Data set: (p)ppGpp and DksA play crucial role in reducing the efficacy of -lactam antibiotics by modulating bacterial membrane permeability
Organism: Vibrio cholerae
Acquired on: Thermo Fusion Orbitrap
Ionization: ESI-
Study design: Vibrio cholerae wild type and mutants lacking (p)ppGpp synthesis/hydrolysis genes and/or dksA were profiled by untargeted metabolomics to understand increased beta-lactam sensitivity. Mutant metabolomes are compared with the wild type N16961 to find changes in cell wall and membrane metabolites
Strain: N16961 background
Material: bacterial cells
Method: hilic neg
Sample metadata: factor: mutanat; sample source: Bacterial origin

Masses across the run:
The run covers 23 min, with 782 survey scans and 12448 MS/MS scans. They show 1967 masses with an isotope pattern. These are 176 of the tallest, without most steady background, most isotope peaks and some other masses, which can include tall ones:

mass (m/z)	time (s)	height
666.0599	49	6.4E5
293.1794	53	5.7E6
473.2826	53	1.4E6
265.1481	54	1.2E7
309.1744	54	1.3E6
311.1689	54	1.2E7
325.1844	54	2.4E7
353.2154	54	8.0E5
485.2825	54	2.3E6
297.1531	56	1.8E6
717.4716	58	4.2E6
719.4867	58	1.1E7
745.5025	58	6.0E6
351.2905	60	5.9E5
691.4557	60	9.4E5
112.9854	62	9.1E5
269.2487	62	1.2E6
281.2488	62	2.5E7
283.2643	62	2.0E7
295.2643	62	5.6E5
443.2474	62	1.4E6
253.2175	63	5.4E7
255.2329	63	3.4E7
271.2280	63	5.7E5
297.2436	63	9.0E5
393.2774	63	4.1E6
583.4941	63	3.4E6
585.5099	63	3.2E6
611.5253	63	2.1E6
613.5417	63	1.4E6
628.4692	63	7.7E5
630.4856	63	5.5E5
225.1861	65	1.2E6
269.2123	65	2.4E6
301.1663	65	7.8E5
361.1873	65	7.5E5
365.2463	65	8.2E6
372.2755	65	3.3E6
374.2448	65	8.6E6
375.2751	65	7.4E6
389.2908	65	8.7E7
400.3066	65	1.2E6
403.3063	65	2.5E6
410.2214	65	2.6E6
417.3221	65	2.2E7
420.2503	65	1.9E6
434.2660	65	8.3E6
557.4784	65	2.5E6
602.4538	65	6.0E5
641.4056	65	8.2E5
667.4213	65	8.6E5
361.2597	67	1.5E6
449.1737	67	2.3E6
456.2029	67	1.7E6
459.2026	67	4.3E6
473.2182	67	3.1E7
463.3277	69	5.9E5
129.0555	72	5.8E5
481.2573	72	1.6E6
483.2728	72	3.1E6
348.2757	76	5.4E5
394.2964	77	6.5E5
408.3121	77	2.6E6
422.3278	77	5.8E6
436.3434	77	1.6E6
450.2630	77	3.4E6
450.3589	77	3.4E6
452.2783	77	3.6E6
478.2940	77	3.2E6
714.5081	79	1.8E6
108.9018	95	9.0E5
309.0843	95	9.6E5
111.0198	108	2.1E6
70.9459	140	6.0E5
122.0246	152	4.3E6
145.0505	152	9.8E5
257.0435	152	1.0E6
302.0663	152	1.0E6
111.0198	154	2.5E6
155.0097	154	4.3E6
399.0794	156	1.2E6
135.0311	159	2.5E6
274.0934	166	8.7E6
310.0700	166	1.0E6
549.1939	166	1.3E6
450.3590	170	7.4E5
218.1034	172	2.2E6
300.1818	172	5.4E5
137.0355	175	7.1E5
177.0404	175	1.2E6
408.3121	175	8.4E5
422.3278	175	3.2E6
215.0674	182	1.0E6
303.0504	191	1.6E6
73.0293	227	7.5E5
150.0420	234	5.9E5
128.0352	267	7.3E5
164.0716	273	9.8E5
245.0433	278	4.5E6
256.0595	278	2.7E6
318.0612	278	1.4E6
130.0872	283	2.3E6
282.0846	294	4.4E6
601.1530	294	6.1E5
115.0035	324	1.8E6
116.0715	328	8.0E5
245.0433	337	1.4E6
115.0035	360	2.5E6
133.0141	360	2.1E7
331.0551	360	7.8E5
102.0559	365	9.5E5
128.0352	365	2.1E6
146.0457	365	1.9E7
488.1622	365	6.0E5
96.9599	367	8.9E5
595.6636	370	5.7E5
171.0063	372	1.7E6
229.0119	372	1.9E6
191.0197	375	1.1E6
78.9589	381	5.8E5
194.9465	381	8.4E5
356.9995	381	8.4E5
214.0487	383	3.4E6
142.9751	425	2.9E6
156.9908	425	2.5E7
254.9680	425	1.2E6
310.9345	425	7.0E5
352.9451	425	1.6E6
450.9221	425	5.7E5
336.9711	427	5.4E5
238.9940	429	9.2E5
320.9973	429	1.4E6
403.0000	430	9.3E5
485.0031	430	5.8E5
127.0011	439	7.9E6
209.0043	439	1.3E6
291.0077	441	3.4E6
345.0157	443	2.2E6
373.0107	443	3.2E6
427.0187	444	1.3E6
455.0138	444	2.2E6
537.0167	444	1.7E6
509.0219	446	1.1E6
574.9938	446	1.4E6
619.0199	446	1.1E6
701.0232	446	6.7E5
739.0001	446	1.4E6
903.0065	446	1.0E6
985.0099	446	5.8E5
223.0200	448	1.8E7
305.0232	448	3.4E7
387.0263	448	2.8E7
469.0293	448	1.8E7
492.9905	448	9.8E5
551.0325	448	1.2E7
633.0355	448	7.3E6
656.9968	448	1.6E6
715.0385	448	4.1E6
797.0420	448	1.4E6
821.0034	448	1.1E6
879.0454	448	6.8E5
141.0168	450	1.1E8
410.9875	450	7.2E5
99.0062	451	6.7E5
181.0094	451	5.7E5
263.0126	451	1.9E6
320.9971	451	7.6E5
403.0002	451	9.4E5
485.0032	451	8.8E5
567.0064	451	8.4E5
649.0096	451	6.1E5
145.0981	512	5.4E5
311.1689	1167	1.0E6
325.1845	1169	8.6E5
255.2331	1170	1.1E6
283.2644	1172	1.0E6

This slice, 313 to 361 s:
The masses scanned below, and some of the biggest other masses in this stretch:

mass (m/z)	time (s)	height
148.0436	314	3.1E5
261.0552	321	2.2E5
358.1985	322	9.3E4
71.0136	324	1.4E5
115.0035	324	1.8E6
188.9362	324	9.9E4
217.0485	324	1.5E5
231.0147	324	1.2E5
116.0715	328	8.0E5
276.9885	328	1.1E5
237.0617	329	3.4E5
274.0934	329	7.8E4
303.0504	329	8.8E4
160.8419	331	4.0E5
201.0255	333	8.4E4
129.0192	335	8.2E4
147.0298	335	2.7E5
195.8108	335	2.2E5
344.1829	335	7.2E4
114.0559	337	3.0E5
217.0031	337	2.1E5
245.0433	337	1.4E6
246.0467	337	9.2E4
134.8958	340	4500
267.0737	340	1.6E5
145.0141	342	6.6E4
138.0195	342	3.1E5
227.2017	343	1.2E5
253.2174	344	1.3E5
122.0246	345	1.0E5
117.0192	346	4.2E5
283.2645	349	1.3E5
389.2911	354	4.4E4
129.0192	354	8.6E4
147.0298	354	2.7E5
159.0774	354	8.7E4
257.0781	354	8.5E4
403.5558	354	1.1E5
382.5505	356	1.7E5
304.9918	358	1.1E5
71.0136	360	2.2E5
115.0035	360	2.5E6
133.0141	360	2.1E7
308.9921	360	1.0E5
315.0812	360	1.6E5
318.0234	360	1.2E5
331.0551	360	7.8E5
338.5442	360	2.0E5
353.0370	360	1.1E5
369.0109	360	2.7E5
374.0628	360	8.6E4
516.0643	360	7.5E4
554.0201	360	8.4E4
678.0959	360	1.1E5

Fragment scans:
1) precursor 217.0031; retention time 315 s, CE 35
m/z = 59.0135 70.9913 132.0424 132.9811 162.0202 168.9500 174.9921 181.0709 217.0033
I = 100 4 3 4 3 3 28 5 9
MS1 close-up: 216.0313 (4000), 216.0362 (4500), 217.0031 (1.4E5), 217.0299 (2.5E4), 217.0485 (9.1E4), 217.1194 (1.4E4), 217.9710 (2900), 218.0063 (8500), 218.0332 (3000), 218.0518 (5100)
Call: Losses from the precursor: C2H2O to 174.9921. Ranked ion formulas (unconfirmed): C4H11O6P2- 0.23. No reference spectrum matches.

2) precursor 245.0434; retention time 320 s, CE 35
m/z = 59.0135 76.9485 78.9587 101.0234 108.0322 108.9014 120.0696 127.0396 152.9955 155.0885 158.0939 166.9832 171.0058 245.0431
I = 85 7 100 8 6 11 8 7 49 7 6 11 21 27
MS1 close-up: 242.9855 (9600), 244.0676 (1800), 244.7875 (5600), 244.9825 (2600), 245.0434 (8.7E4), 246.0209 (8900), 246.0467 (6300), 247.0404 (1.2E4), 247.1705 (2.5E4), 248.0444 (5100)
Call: Ion formula C6H14O8P-; adduct and structure open.
Peak formulas, by exact mass: 245.0431 precursor; 171.0058 C3H8O6P- loss of C3H6O2; 152.9955 C3H6O5P- loss of C3H8O3; 127.0396 C6H7O3-; 101.0234 C4H5O3-; 78.9587 O3P- loss of C6H14O5; 59.0135 C2H3O2- loss of C4H11O6P

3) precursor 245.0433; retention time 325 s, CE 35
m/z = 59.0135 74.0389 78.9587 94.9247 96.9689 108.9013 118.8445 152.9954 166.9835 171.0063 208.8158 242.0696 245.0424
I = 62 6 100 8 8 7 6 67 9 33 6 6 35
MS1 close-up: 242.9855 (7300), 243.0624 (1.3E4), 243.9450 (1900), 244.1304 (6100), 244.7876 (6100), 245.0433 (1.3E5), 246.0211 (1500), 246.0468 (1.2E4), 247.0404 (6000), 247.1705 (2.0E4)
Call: Ion formula C6H14O8P-; adduct and structure open.
Peak formulas, by exact mass: 245.0424 precursor; 171.0063 C3H8O6P- loss of C3H6O2; 152.9954 C3H6O5P- loss of C3H8O3; 96.9689 H2O4P- loss of C6H12O4; 78.9587 O3P- loss of C6H14O5; 59.0135 C2H3O2- loss of C4H11O6P

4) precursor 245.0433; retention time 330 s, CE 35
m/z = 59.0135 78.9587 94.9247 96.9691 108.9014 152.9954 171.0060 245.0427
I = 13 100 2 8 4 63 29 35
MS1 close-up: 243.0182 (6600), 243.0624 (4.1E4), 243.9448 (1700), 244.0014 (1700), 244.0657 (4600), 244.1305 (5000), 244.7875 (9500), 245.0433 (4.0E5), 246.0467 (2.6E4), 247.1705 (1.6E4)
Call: Ion formula C6H14O8P-; adduct and structure open.
Peak formulas, by exact mass: 245.0427 precursor; 171.0060 C3H8O6P- loss of C3H6O2; 152.9954 C3H6O5P- loss of C3H8O3; 96.9691 H2O4P- loss of C6H12O4; 78.9587 O3P- loss of C6H14O5; 59.0135 C2H3O2- loss of C4H11O6P

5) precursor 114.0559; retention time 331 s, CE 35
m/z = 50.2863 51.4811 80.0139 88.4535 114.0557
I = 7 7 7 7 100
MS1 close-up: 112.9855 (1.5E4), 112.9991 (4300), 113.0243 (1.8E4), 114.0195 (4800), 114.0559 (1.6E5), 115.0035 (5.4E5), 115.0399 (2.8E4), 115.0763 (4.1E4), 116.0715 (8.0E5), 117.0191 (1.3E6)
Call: Best ion formula, uncertain: C5H8NO2-. A better scan would help confirm this.

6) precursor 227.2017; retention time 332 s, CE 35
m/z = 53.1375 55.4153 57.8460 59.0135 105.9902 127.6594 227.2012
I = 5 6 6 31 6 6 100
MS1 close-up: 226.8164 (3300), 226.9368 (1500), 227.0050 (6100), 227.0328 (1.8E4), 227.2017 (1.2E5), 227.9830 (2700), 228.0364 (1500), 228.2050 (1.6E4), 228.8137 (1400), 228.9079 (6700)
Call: Ion formula C14H27O2-; adduct and structure open. A better scan would help confirm this.
Peak formulas, by exact mass: 227.2012 precursor; 59.0135 C2H3O2- loss of C12H24
Possible structures for C14H28O2 [M-H]- (probability): Dodecyl acetate, CCCCCCCCCCCCOC(C)=O: 0.14; dodecan-6-yl acetate, CCCCCCC(CCCCC)OC(C)=O: 0.03; none of these: 0.83

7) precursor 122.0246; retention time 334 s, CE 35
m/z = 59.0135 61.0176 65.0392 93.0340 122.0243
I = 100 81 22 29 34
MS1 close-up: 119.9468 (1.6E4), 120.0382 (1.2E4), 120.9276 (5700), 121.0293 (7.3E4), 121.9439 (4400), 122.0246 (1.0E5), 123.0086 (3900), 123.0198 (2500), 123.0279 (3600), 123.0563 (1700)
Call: Best ion formula, uncertain: C6H4NO2-.

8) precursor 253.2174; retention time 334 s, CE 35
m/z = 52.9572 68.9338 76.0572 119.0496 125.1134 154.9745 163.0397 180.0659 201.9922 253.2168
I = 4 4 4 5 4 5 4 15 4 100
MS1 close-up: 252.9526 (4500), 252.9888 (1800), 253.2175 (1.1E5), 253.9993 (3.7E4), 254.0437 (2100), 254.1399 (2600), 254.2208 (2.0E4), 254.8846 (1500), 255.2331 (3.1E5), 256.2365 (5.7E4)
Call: Best ion formula, uncertain: C16H29O2-.

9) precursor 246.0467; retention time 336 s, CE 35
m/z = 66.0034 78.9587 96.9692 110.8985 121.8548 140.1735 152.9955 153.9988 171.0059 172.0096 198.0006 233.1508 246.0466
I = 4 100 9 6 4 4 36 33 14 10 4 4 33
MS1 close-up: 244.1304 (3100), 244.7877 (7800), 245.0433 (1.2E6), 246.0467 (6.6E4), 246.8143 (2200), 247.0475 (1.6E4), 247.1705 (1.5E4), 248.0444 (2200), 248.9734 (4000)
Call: Tentatively glycero-3-phospho-(1'-glycerol), O=P(O)(OCC(O)CO)OCC(O)CO (C6H15O8P, [M-H]-). The selected precursor is its M+1 isotope peak.

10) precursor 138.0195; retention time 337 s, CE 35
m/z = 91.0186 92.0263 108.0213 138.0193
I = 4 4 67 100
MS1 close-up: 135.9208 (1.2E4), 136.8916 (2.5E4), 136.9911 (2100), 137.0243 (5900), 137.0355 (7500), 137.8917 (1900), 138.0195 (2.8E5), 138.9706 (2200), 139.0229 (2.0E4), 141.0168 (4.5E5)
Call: C6H4NO3-; most likely C6H5NO3 as [M-H]-. No structure assigned.

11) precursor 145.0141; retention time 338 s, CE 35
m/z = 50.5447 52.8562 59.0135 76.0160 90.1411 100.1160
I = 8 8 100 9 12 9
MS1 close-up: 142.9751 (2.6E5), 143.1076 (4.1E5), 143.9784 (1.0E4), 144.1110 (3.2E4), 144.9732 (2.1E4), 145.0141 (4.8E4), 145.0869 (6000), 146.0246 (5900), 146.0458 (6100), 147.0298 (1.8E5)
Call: Ion formula C5H5O5-; adduct and structure open.
Peak formulas, by exact mass: 59.0135 C2H3O2- loss of C3H2O3

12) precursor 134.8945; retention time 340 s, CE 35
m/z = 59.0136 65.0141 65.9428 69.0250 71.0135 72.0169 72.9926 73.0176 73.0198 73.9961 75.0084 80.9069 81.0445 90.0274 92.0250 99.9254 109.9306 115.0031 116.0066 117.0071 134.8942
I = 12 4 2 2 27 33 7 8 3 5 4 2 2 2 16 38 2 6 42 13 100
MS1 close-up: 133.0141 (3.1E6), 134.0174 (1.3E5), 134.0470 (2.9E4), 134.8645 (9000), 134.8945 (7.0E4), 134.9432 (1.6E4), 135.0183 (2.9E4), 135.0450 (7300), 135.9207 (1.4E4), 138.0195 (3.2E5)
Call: No formula scored well. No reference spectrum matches. The spectrum may be mixed.

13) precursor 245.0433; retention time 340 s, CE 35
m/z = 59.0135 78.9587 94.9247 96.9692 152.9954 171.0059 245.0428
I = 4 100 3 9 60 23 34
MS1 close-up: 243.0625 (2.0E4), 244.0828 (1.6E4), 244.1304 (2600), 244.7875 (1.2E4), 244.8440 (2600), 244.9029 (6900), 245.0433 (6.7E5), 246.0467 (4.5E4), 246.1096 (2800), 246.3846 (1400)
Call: Ion formula C6H14O8P-; adduct and structure open.
Peak formulas, by exact mass: 245.0428 precursor; 171.0059 C3H8O6P- loss of C3H6O2; 152.9954 C3H6O5P- loss of C3H8O3; 96.9692 H2O4P- loss of C6H12O4; 78.9587 O3P- loss of C6H14O5; 59.0135 C2H3O2- loss of C4H11O6P

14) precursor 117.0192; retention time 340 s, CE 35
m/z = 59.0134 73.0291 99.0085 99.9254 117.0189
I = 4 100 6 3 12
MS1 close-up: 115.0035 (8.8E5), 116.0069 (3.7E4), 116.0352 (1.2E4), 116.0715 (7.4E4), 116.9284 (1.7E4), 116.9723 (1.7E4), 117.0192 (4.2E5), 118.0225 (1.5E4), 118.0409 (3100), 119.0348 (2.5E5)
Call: Ion formula C4H5O4-; adduct and structure open.
Peak formulas, by exact mass: 117.0189 precursor; 99.0085 C4H3O3- loss of H2O; 73.0291 C3H5O2- loss of CO2; 59.0134 C2H3O2- loss of C2H2O2

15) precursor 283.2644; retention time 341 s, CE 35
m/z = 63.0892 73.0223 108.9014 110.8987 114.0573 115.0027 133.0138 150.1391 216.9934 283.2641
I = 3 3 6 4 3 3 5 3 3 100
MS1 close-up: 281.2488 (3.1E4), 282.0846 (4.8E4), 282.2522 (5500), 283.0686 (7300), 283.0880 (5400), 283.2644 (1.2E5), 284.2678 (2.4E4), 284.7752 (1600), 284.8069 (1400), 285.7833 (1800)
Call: Best ion formula, uncertain: C18H35O2-.

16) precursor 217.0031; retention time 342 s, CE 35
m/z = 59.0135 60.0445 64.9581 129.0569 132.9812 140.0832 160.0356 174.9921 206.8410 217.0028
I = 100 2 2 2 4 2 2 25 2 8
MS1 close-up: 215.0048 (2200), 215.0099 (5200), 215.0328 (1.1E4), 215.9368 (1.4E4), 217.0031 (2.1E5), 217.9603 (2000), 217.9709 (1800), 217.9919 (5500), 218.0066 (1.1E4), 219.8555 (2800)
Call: Losses from the precursor: C2H2O to 174.9921. Ranked ion formulas (unconfirmed): C4H11O6P2- 0.30. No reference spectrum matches.

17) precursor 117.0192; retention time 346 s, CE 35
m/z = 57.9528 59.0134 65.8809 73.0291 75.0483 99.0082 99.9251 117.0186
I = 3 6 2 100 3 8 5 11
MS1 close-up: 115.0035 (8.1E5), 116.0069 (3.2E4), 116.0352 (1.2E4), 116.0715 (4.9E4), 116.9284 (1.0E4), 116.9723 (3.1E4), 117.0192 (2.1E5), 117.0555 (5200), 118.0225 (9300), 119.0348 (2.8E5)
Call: Ion formula C4H5O4-; adduct and structure open.
Peak formulas, by exact mass: 117.0186 precursor; 99.0082 C4H3O3- loss of H2O; 73.0291 C3H5O2- loss of CO2; 59.0134 C2H3O2- loss of C2H2O2

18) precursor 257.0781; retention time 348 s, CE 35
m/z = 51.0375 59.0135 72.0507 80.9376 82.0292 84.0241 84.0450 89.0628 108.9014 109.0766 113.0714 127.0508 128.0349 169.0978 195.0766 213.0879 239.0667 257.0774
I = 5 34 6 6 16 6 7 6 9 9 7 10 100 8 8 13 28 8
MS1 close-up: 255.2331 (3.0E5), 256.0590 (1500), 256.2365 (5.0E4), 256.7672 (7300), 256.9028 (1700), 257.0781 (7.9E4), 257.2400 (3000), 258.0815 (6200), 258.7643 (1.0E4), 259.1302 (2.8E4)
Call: Ion formula C10H13N2O6-; adduct and structure open. Class: Carboxylic acids and derivatives.
Peak formulas, by exact mass: 257.0774 precursor; 239.0667 C10H11N2O5- loss of H2O; 213.0879 C9H13N2O4- loss of CO2; 195.0766 C9H11N2O3- loss of CH2O3; 169.0978 C8H13N2O2- loss of C2O4; 128.0349 C5H6NO3- loss of C5H7NO3; 127.0508 C5H7N2O2- loss of C5H6O4; 113.0714 C5H9N2O- loss of C5H4O5; 109.0766 C6H9N2- loss of C4H4O6; 84.0450 C4H6NO- loss of C6H7NO5; 82.0292 C4H4NO- loss of C6H9NO5; 59.0135 C2H3O2- loss of C8H10N2O4

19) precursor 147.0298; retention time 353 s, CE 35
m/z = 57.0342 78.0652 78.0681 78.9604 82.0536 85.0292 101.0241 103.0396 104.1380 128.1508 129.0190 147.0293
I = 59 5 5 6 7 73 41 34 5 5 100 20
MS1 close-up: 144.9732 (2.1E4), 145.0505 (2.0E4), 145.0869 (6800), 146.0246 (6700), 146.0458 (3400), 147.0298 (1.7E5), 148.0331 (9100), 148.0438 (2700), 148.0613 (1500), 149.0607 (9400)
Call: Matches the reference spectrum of 2-Hydroxyglutaric acid. Formula C5H8O5, ion [M-H]-, structure O=C(O)CCC(O)C(=O)O. Alternative with the same formula: 3-Hydroxyglutaric acid (O=C(O)CC(O)CC(=O)O).
Peak formulas, by exact mass: 147.0293 precursor; 129.0190 C5H5O4- loss of H2O; 103.0396 C4H7O3- loss of CO2; 101.0241 C4H5O3- loss of CH2O2; 85.0292 C4H5O2- loss of CH2O3; 57.0342 C3H5O- loss of C2H2O4

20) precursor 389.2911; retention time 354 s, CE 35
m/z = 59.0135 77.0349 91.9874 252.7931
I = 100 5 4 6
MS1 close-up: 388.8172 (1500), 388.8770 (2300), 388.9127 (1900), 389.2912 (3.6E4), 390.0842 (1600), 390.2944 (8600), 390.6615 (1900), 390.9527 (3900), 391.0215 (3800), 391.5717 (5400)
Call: Ion formula C21H41O6-; adduct and structure open.
Peak formulas, by exact mass: 59.0135 C2H3O2-

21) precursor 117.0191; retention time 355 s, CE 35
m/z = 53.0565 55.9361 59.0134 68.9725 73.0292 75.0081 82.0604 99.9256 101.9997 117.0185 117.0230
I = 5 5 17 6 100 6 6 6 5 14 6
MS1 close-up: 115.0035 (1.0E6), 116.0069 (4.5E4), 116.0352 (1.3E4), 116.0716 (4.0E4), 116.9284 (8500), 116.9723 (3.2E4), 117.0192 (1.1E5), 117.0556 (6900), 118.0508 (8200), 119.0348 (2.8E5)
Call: Ion formula C4H5O4-; adduct and structure open.
Peak formulas, by exact mass: 117.0185 precursor; 75.0081 C2H3O3- loss of C2H2O; 73.0292 C3H5O2- loss of CO2; 59.0134 C2H3O2- loss of C2H2O2

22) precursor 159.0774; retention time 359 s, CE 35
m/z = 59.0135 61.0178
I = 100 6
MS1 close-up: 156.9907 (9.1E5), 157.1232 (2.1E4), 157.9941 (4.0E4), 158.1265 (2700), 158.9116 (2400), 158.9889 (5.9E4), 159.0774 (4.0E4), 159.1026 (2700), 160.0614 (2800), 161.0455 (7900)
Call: Ion formula C6H11N2O3-; adduct and structure open.
Peak formulas, by exact mass: 59.0135 C2H3O2- loss of C4H8N2O

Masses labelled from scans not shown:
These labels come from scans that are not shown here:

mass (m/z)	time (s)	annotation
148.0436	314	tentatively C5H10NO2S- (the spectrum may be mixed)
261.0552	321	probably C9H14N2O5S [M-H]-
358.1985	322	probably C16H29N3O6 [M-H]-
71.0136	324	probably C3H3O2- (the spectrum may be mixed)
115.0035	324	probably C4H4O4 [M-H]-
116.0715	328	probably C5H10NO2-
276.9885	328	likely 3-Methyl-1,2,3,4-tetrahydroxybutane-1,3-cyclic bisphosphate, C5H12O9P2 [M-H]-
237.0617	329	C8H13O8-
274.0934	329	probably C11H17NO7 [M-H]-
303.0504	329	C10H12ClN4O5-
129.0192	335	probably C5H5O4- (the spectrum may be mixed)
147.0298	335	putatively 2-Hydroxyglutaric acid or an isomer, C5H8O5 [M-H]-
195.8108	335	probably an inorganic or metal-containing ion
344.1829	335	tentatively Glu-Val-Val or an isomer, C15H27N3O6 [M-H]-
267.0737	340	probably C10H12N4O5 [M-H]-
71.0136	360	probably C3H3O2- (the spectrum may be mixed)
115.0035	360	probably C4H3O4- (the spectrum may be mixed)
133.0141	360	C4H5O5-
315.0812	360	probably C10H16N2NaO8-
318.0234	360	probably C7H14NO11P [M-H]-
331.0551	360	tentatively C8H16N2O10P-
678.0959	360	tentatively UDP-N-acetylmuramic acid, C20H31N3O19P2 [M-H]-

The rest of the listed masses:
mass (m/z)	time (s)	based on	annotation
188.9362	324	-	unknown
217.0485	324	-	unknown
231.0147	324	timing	probably [2M-H]- of the molecule that gives 115.0035 (C4H4O4)
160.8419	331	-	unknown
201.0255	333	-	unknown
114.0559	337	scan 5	tentatively C5H8NO2-
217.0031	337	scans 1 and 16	unknown
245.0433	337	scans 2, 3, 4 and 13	C6H14O8P-
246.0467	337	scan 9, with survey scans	probably an isotope peak of 245.0433
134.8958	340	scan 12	unknown
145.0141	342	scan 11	C5H5O5-
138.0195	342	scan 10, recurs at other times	probably C6H5NO3 [M-H]- (perhaps background, or a peak's tail)
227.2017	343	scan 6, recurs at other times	probably C14H27O2- (perhaps background, or a peak's tail)
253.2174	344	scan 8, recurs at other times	tentatively C16H29O2- (perhaps background, or a peak's tail)
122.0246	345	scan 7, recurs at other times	tentatively C6H4NO2- (perhaps background, or a peak's tail)
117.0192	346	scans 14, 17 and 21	C4H5O4-
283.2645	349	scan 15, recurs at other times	tentatively C18H35O2- (perhaps background, or a peak's tail)
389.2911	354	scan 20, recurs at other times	C21H41O6- (perhaps background, or a peak's tail)
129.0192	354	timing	probably [M-H-H2O]- of the molecule that gives 147.0298 (putatively 2-Hydroxyglutaric acid or an isomer)
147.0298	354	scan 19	putatively 2-Hydroxyglutaric acid or an isomer, C5H8O5 [M-H]-
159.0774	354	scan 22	C6H11N2O3-
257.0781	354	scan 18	C10H13N2O6-
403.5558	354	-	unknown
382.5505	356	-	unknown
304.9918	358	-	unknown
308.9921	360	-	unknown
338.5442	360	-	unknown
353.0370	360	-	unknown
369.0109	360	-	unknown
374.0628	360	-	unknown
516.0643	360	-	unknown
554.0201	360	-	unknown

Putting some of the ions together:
- At 324 s, 2 masses probably come from one molecule, C4H4O4: 115.0035 [M-H]- and 231.0147 [2M-H]-.
- At 354 s, 2 masses probably come from one molecule, putatively 2-Hydroxyglutaric acid or an isomer (C5H8O5): 147.0298 [M-H]- and 129.0192 [M-H-H2O]-.